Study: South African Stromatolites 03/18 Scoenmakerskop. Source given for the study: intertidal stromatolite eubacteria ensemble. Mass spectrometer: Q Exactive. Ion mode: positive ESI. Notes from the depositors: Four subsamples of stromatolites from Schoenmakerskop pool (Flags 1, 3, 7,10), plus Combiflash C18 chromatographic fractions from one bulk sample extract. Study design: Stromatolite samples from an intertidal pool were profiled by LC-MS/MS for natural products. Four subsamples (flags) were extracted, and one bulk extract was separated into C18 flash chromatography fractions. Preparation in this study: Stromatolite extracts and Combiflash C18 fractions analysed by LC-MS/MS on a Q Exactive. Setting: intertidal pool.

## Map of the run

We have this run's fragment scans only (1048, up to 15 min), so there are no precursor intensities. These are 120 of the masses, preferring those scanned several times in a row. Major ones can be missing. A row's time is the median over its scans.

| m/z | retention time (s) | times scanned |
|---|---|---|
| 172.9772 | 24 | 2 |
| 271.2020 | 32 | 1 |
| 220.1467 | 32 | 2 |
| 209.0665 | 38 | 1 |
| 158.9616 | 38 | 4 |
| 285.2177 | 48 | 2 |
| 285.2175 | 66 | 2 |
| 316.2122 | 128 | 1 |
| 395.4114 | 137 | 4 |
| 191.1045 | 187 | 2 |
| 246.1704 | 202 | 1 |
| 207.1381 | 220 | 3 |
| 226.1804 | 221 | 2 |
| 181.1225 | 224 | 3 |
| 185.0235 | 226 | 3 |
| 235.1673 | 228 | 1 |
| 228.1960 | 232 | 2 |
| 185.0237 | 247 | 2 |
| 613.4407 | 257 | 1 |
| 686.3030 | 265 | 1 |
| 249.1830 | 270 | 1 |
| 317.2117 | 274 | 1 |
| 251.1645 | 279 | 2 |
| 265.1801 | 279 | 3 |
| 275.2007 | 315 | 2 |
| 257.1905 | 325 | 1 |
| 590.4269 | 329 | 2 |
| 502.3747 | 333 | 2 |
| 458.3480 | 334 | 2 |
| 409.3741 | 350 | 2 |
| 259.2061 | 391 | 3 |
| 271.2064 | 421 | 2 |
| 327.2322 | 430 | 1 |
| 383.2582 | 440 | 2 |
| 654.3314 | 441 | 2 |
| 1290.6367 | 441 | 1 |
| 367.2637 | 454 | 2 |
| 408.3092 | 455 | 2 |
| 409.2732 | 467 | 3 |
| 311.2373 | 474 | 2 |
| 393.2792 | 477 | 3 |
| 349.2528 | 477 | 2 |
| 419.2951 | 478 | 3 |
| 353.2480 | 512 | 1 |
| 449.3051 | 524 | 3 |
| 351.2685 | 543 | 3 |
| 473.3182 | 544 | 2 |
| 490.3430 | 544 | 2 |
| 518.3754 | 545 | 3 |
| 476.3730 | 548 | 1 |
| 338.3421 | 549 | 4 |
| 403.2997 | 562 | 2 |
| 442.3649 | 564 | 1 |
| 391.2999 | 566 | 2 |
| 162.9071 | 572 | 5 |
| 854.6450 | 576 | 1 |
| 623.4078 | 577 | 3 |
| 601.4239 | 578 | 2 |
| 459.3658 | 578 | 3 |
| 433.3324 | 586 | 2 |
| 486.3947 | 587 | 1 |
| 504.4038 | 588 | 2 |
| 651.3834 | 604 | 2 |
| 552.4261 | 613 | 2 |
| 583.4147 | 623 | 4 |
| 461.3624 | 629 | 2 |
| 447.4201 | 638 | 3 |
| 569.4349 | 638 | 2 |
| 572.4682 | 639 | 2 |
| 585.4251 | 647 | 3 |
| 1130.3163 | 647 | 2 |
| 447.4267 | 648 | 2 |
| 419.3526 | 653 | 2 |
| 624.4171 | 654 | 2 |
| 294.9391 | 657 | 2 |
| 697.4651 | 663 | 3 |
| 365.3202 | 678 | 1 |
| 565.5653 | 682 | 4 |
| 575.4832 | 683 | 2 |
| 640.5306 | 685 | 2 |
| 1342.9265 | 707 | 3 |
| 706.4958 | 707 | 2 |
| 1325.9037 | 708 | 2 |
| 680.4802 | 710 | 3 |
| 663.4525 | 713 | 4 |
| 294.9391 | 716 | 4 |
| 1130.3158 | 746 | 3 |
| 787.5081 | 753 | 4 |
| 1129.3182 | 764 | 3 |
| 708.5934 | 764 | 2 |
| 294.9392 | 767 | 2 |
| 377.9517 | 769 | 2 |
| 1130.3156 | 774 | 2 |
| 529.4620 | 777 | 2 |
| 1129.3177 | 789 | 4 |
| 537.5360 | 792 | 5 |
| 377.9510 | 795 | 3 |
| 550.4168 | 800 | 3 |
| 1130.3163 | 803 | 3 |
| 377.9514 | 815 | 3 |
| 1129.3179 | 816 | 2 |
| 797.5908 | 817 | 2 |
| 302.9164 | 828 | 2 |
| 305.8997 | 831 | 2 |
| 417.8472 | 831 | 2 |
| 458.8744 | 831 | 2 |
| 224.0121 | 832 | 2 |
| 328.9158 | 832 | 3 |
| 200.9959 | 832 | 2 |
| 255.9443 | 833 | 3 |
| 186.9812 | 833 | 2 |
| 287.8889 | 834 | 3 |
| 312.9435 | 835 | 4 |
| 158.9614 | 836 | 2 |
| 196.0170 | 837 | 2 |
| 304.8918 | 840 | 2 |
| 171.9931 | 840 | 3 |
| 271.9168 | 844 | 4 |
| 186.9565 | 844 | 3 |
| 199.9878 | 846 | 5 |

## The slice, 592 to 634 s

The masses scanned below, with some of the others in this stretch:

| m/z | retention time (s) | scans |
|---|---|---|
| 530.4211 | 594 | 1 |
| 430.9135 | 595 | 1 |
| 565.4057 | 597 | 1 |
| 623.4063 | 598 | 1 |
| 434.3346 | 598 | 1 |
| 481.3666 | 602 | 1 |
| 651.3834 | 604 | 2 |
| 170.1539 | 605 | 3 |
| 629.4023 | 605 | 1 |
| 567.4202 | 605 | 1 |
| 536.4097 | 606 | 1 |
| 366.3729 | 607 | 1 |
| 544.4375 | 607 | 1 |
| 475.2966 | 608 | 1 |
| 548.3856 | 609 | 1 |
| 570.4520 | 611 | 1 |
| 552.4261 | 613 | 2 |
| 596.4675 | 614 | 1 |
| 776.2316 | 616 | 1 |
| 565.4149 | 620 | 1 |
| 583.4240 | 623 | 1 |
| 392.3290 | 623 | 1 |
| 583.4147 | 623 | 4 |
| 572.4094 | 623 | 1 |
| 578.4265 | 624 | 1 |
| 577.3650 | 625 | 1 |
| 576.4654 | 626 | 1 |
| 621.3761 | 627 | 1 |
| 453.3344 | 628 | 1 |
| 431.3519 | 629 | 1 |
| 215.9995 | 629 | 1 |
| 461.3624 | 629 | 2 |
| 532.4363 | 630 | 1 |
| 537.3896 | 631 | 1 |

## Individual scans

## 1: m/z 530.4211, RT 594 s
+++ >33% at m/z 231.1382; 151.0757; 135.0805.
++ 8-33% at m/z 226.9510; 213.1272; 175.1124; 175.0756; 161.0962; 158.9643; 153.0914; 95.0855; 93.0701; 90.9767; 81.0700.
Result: Likely formula C33H52O4 ([M+NH4]+, ion C33H56NO4+).
Peak formulas, by exact mass: 81.0700 C6H9+ | 93.0701 C7H9+ | 95.0855 C7H11+ | 135.0805 C9H11O+ | 151.0757 C9H11O2+ | 153.0914 C9H13O2+ | 161.0962 C11H13O+ | 175.0756 C11H11O2+ | 175.1124 C12H15O+ | 213.1272 C15H17O+ | 231.1382 C15H19O2+

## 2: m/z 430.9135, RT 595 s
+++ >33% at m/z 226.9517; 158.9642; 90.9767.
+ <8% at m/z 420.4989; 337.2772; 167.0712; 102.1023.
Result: Reads as salt cluster ion.

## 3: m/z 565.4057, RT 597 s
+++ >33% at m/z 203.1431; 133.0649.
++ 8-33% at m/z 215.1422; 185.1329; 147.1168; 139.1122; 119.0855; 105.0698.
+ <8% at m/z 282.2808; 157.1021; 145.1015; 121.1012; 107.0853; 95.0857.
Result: Formula C40H52O2, ion [M+H]+. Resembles Canthaxanthin (Euglenanone) (CC(C=CC=C(C)C=CC1=C(C)C(=O)CCC1(C)C)=CC=CC=C(C)C=CC=C(C)C=CC1=C(C)C(=O)CCC1(C)C) but not peak for peak; possibly an isomer.
Peak formulas, by exact mass: 95.0857 C7H11+ | 105.0698 C8H9+ | 107.0853 C8H11+ | 119.0855 C9H11+ | 121.1012 C9H13+ | 133.0649 C9H9O+ | 139.1122 C9H15O+ | 145.1015 C11H13+ | 147.1168 C11H15+ | 157.1021 C12H13+ | 185.1329 C14H17+ | 203.1431 C14H19O+

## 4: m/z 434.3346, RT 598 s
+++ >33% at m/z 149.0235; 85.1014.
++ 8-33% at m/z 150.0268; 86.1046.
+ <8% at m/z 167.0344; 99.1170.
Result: Likely formula C27H44O4 ([M+H]+, ion C27H45O4+). What was isolated is the M+1 isotope of that ion.

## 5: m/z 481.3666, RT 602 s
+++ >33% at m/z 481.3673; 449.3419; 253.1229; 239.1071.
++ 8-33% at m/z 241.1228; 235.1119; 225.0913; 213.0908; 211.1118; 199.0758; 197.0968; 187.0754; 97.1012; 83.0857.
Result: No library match. Candidate ion formulas, none certain: C32H49O3+ 0.51. If C32H49O3+: fragment formulas: 449.3419 C31H45O2+, 253.1229 C17H17O2+, 241.1228 C16H17O2+, 239.1071 C16H15O2+, 235.1119 C17H15O+, 225.0913 C15H13O2+, 213.0908 C14H13O2+, 211.1118 C15H15O+, 199.0758 C13H11O2+, 197.0968 C14H13O+, 187.0754 C12H11O2+, 97.1012 C7H13+, 83.0857 C6H11+. Losses from the precursor: CH4O to 449.3419.

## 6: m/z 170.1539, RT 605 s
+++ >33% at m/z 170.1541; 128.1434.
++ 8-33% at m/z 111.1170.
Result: Likely formula C10H19NO ([M+H]+, ion C10H20NO+).
Peak formulas, by exact mass: 111.1170 C8H15+ loss of C2H5NO | 128.1434 C8H18N+ loss of C2H2O | 170.1541 C10H20NO+ (precursor)

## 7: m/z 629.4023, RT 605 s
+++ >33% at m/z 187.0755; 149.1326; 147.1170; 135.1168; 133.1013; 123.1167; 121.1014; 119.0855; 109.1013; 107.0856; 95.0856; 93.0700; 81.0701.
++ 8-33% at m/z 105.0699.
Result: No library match. Candidate ion formulas, none certain: C32H57N2O10+ 0.44. Low-mass fragments fit 149.1326 C11H17+, 147.1170 C11H15+, 135.1168 C10H15+, 133.1013 C10H13+, 123.1167 C9H15+, 121.1014 C9H13+, 119.0855 C9H11+, 109.1013 C8H13+, 107.0856 C8H11+, 105.0699 C8H9+, 95.0856 C7H11+, 93.0700 C7H9+, 81.0701 C6H9+.

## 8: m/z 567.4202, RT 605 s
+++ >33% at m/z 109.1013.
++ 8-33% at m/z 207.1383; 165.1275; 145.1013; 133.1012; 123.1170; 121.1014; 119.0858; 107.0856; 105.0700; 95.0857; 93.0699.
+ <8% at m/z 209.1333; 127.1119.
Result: Ion formula C40H55O2+; adduct and structure open. Class: Prenol lipids. A better scan would help confirm this.
Peak formulas, by exact mass: 93.0699 C7H9+ | 95.0857 C7H11+ | 105.0700 C8H9+ | 107.0856 C8H11+ | 109.1013 C8H13+ | 119.0858 C9H11+ | 121.1014 C9H13+ | 123.1170 C9H15+ | 127.1119 C8H15O+ | 133.1012 C10H13+ | 145.1013 C11H13+ | 165.1275 C11H17O+ | 207.1383 C13H19O2+ | 209.1333 C16H17+

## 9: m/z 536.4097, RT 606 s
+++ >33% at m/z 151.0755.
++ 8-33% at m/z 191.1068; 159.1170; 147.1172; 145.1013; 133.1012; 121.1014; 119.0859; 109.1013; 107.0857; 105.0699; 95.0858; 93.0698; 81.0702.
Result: Tentative composition C35H54NO3+.
Peak formulas, by exact mass: 81.0702 C6H9+ | 93.0698 C7H9+ | 95.0858 C7H11+ | 105.0699 C8H9+ | 107.0857 C8H11+ | 109.1013 C8H13+ | 119.0859 C9H11+ | 121.1014 C9H13+ | 133.1012 C10H13+ | 145.1013 C11H13+ | 147.1172 C11H15+ | 151.0755 C9H11O2+ | 159.1170 C12H15+ | 191.1068 C12H15O2+

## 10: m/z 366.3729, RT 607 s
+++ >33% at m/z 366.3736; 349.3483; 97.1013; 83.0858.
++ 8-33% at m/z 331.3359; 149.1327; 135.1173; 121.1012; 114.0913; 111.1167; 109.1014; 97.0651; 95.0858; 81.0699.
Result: Likely formula C24H47NO ([M+H]+, ion C24H48NO+).
Peak formulas, by exact mass: 81.0699 C6H9+ | 83.0858 C6H11+ | 95.0858 C7H11+ | 97.0651 C6H9O+ | 97.1013 C7H13+ | 109.1014 C8H13+ | 111.1167 C8H15+ | 114.0913 C6H12NO+ | 121.1012 C9H13+ | 135.1173 C10H15+ | 149.1327 C11H17+ | 331.3359 C24H43+ loss of H2O + NH3 | 349.3483 C24H45O+ loss of NH3 | 366.3736 C24H48NO+ (precursor)

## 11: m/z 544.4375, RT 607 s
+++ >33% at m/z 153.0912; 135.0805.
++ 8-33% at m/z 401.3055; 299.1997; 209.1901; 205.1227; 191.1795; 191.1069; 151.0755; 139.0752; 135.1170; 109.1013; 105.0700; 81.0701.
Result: Tentative composition C34H58NO4+.
Peak formulas, by exact mass: 81.0701 C6H9+ | 105.0700 C8H9+ | 109.1013 C8H13+ | 135.0805 C9H11O+ | 135.1170 C10H15+ | 139.0752 C8H11O2+ | 151.0755 C9H11O2+ | 153.0912 C9H13O2+ | 191.1069 C12H15O2+ | 191.1795 C14H23+ | 205.1227 C13H17O2+ | 209.1901 C14H25O+ | 299.1997 C20H27O2+ | 401.3055 C26H41O3+

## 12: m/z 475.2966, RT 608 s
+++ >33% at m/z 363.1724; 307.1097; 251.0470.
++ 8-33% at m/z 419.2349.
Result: Likely formula C28H43O4P ([M+H]+, ion C28H44O4P+).
Peak formulas, by exact mass: 251.0470 C12H12O4P+ | 307.1097 C16H20O4P+ | 363.1724 C20H28O4P+ | 419.2349 C24H36O4P+ loss of C4H8
Candidates for C28H43O4P [M+H]+, with the chance of each: 0.39 bis(2,4-ditert-butylphenyl) hydrogen phosphate, CC(C)(C)c1ccc(OP(=O)(O)Oc2ccc(C(C)(C)C)cc2C(C)(C)C)c(C(C)(C)C)c1 | 0.61 not listed

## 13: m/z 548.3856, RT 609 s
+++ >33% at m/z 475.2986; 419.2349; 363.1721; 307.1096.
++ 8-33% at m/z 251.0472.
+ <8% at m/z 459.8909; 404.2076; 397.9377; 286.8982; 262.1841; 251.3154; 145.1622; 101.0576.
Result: Likely formula C32H51O4P ([M+NH4]+, ion C32H55NO4P+).
Peak formulas, by exact mass: 251.0472 C12H12O4P+ | 307.1096 C16H20O4P+ | 363.1721 C20H28O4P+ | 419.2349 C24H36O4P+ | 475.2986 C28H44O4P+ loss of C4H11N
Candidates for C32H51O4P [M+NH4]+, with the chance of each: 0.13 CCCCOP(=O)(Oc1ccc(C(C)(C)C)cc1C(C)(C)C)Oc1ccc(C(C)(C)C)cc1C(C)(C)C (in silico) | 0.87 not listed

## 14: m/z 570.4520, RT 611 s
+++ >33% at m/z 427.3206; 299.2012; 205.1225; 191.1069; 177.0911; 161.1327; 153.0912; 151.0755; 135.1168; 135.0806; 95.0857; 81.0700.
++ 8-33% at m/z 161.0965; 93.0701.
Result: Tentative composition C36H60NO4+.
Peak formulas, by exact mass: 81.0700 C6H9+ | 93.0701 C7H9+ | 95.0857 C7H11+ | 135.0806 C9H11O+ | 135.1168 C10H15+ | 151.0755 C9H11O2+ | 153.0912 C9H13O2+ | 161.0965 C11H13O+ | 161.1327 C12H17+ | 177.0911 C11H13O2+ | 191.1069 C12H15O2+ | 205.1225 C13H17O2+ | 299.2012 C20H27O2+ | 427.3206 C28H43O3+

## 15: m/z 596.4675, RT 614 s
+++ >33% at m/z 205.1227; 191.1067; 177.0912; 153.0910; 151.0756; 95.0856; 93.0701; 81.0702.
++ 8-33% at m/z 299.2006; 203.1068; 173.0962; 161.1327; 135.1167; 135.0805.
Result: Tentative composition C38H62NO4+.
Peak formulas, by exact mass: 81.0702 C6H9+ | 93.0701 C7H9+ | 95.0856 C7H11+ | 135.0805 C9H11O+ | 135.1167 C10H15+ | 151.0756 C9H11O2+ | 153.0910 C9H13O2+ | 161.1327 C12H17+ | 173.0962 C12H13O+ | 177.0912 C11H13O2+ | 191.1067 C12H15O2+ | 203.1068 C13H15O2+ | 205.1227 C13H17O2+ | 299.2006 C20H27O2+

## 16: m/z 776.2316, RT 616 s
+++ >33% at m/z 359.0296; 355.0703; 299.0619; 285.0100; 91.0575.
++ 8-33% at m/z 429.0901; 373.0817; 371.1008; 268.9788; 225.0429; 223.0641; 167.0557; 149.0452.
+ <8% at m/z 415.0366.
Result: Reads as siloxane background ion.

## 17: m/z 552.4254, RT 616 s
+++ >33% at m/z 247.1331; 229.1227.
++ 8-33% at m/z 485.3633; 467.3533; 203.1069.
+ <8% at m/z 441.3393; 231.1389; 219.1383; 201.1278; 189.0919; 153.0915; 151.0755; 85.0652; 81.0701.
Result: Likely formula C32H54O6 ([M+NH4]+, ion C32H58NO6+).
Peak formulas, by exact mass: 85.0652 C5H9O+ | 203.1069 C13H15O2+ | 229.1227 C15H17O2+ | 231.1389 C15H19O2+ | 247.1331 C15H19O3+ | 467.3533 C31H47O3+ | 485.3633 C31H49O4+

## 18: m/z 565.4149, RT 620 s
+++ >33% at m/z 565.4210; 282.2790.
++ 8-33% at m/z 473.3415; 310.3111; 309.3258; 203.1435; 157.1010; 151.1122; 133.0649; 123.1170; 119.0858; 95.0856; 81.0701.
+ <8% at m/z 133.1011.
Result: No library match. No confident formula. Low-mass fragments fit 157.1010 C12H13+, 151.1122 C10H15O+, 133.1011 C10H13+, 123.1170 C9H15+, 119.0858 C9H11+, 95.0856 C7H11+, 81.0701 C6H9+.

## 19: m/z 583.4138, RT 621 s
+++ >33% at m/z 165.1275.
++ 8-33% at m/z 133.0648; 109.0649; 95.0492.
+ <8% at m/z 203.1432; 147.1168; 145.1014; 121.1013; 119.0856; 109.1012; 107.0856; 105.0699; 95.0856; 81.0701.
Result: Ion formula C40H55O3+; adduct and structure open. This ion alone may not settle the call.
Peak formulas, by exact mass: 95.0492 C6H7O+ | 95.0856 C7H11+ | 105.0699 C8H9+ | 107.0856 C8H11+ | 109.0649 C7H9O+ | 109.1012 C8H13+ | 119.0856 C9H11+ | 121.1013 C9H13+ | 133.0648 C9H9O+ | 147.1168 C11H15+ | 165.1275 C11H17O+ | 203.1432 C14H19O+

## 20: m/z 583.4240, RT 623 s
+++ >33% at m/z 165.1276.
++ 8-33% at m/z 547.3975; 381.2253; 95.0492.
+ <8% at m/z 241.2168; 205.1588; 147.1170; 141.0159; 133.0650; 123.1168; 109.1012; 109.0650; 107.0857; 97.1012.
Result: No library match. Candidate ion formulas, none certain: C33H59O8+ 0.12. Low-mass fragments fit 165.1276 C11H17O+, 147.1170 C11H15+, 109.1012 C8H13+, 109.0650 C7H9O+, 107.0857 C8H11+, 95.0492 C6H7O+.

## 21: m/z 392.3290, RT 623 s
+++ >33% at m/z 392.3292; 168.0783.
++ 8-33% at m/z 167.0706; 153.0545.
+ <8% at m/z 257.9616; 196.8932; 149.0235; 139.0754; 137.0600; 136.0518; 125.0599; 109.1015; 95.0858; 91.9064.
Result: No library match. Candidate ion formulas, none certain: C21H47NO3P+ 0.20.

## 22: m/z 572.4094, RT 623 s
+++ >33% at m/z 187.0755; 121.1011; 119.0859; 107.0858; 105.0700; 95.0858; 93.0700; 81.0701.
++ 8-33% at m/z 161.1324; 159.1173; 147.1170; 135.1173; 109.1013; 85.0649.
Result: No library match. Candidate ion formulas, none certain: C38H54NO3+ 0.46. Low-mass fragments fit 161.1324 C12H17+, 159.1173 C12H15+, 147.1170 C11H15+, 135.1173 C10H15+, 121.1011 C9H13+, 119.0859 C9H11+, 109.1013 C8H13+, 107.0858 C8H11+, 105.0700 C8H9+, 95.0858 C7H11+, 93.0700 C7H9+, 85.0649 C5H9O+, 81.0701 C6H9+.

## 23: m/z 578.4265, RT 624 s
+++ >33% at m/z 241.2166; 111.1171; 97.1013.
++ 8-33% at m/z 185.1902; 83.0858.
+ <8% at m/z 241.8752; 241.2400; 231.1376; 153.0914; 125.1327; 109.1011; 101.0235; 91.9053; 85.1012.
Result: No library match. Candidate ion formulas, none certain: C30H60NO9+ 0.76. If C30H60NO9+: fragments: 241.2166 C15H29O2+, 231.1376 C15H19O2+, 185.1902 C12H25O+, 153.0914 C9H13O2+, 125.1327 C9H17+, 111.1171 C8H15+, 109.1011 C8H13+, 101.0235 C4H5O3+, 97.1013 C7H13+, 85.1012 C6H13+, 83.0858 C6H11+.

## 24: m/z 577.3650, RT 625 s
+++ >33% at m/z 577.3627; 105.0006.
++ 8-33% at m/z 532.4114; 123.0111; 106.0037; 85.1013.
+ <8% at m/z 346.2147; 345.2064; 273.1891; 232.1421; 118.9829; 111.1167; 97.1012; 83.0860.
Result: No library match. No confident formula. Low-mass fragments fit 111.1167 C8H15+, 97.1012 C7H13+, 85.1013 C6H13+.

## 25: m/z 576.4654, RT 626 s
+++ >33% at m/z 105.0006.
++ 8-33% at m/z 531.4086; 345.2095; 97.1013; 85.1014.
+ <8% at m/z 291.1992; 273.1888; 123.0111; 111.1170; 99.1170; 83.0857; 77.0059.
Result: Likely formula C32H62O5S ([M+NH4]+, ion C32H66NO5S+). Class: Carboxylic acids and derivatives.
Peak formulas, by exact mass: 77.0059 C2H5OS+ | 83.0857 C6H11+ | 85.1014 C6H13+ | 97.1013 C7H13+ | 105.0006 C3H5O2S+ | 111.1170 C8H15+ | 123.0111 C3H7O3S+ | 273.1888 C15H29O2S+ | 291.1992 C15H31O3S+ | 531.4086 C30H59O5S+ loss of C2H7N

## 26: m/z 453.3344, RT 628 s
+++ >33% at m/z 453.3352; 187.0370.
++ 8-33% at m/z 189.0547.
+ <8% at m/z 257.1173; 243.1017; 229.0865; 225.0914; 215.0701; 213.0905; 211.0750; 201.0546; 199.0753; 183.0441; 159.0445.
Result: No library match. Candidate ion formulas, none certain: C23H50O6P+ 0.34.

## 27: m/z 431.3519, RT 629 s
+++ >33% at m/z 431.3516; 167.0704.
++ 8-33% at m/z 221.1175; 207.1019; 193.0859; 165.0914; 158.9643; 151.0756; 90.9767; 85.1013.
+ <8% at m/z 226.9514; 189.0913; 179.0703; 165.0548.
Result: Ion formula C28H47O3+; adduct and structure open.
Peak formulas, by exact mass: 85.1013 C6H13+ | 151.0756 C9H11O2+ | 165.0548 C9H9O3+ | 165.0914 C10H13O2+ | 167.0704 C9H11O3+ | 179.0703 C10H11O3+ | 189.0913 C12H13O2+ | 193.0859 C11H13O3+ | 207.1019 C12H15O3+ | 221.1175 C13H17O3+ | 431.3516 C28H47O3+ (precursor)

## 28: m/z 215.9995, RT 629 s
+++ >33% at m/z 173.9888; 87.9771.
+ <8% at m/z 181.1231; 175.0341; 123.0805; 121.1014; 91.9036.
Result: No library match. No confident formula. Losses from the precursor: C2H2O to 173.9888.

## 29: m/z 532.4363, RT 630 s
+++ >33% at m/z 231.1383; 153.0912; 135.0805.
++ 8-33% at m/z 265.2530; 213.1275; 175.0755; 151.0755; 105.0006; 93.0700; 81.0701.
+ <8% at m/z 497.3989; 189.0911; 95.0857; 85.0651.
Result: Ion formula C33H58NO4+; adduct and structure open.
Peak formulas, by exact mass: 81.0701 C6H9+ | 85.0651 C5H9O+ | 93.0700 C7H9+ | 95.0857 C7H11+ | 135.0805 C9H11O+ | 151.0755 C9H11O2+ | 153.0912 C9H13O2+ | 175.0755 C11H11O2+ | 189.0911 C12H13O2+ | 213.1275 C15H17O+ | 231.1383 C15H19O2+ | 265.2530 C18H33O+ | 497.3989 C33H53O3+ loss of H2O + NH3

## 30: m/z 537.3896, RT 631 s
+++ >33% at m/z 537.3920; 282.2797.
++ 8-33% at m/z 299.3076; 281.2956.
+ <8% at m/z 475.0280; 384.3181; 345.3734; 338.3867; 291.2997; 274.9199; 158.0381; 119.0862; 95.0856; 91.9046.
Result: Tentative composition C33H54NaO4+. This ion alone may not settle the call.

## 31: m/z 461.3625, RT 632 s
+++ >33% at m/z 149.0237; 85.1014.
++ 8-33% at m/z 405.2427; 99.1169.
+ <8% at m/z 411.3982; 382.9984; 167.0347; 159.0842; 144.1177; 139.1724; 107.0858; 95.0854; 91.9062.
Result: Likely formula C29H48O4 ([M+H]+, ion C29H49O4+).
Peak formulas, by exact mass: 85.1014 C6H13+ | 95.0854 C7H11+ | 99.1169 C7H15+ | 149.0237 C8H5O3+ | 167.0347 C8H7O4+

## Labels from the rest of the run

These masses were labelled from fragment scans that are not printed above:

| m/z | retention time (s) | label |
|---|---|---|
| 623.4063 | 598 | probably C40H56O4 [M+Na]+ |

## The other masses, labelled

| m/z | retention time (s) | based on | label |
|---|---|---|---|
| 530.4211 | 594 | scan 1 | probably C33H52O4 [M+NH4]+ |
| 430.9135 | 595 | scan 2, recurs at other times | probably a salt cluster ion (perhaps background, or a peak's tail) |
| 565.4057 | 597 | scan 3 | tentatively Canthaxanthin (Euglenanone) or an isomer, C40H52O2 [M+H]+ |
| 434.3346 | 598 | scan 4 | perhaps an isotope peak of C27H45O4+ |
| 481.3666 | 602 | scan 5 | not assigned |
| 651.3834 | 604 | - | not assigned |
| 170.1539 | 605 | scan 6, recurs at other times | probably C10H19NO [M+H]+ (perhaps background, or a peak's tail) |
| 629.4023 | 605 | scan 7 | not assigned |
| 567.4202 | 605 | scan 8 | probably C40H55O2+ |
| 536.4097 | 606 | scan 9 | tentatively C35H54NO3+ |
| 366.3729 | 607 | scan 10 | probably C24H47NO [M+H]+ |
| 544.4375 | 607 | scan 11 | tentatively C34H58NO4+ |
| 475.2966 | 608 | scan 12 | probably C28H43O4P [M+H]+ |
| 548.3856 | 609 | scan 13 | probably C32H51O4P [M+NH4]+ |
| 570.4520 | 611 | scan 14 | tentatively C36H60NO4+ |
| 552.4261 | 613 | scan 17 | probably C32H54O6 [M+NH4]+ |
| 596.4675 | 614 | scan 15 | tentatively C38H62NO4+ |
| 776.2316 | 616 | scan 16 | probably a siloxane background ion |
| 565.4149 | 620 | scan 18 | not assigned |
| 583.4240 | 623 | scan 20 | not assigned |
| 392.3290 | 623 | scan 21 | not assigned |
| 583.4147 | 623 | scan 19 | probably C40H55O3+ |
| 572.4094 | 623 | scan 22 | not assigned |
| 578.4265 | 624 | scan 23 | not assigned |
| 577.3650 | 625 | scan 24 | not assigned |
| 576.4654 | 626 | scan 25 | probably C32H62O5S [M+NH4]+ |
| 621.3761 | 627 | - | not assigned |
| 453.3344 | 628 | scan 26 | not assigned |
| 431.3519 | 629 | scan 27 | C28H47O3+ |
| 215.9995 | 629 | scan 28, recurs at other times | not assigned (perhaps background, or a peak's tail) |
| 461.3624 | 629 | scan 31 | probably C29H48O4 [M+H]+ |
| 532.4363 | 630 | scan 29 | C33H58NO4+ |
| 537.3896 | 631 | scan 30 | tentatively C33H54NaO4+ |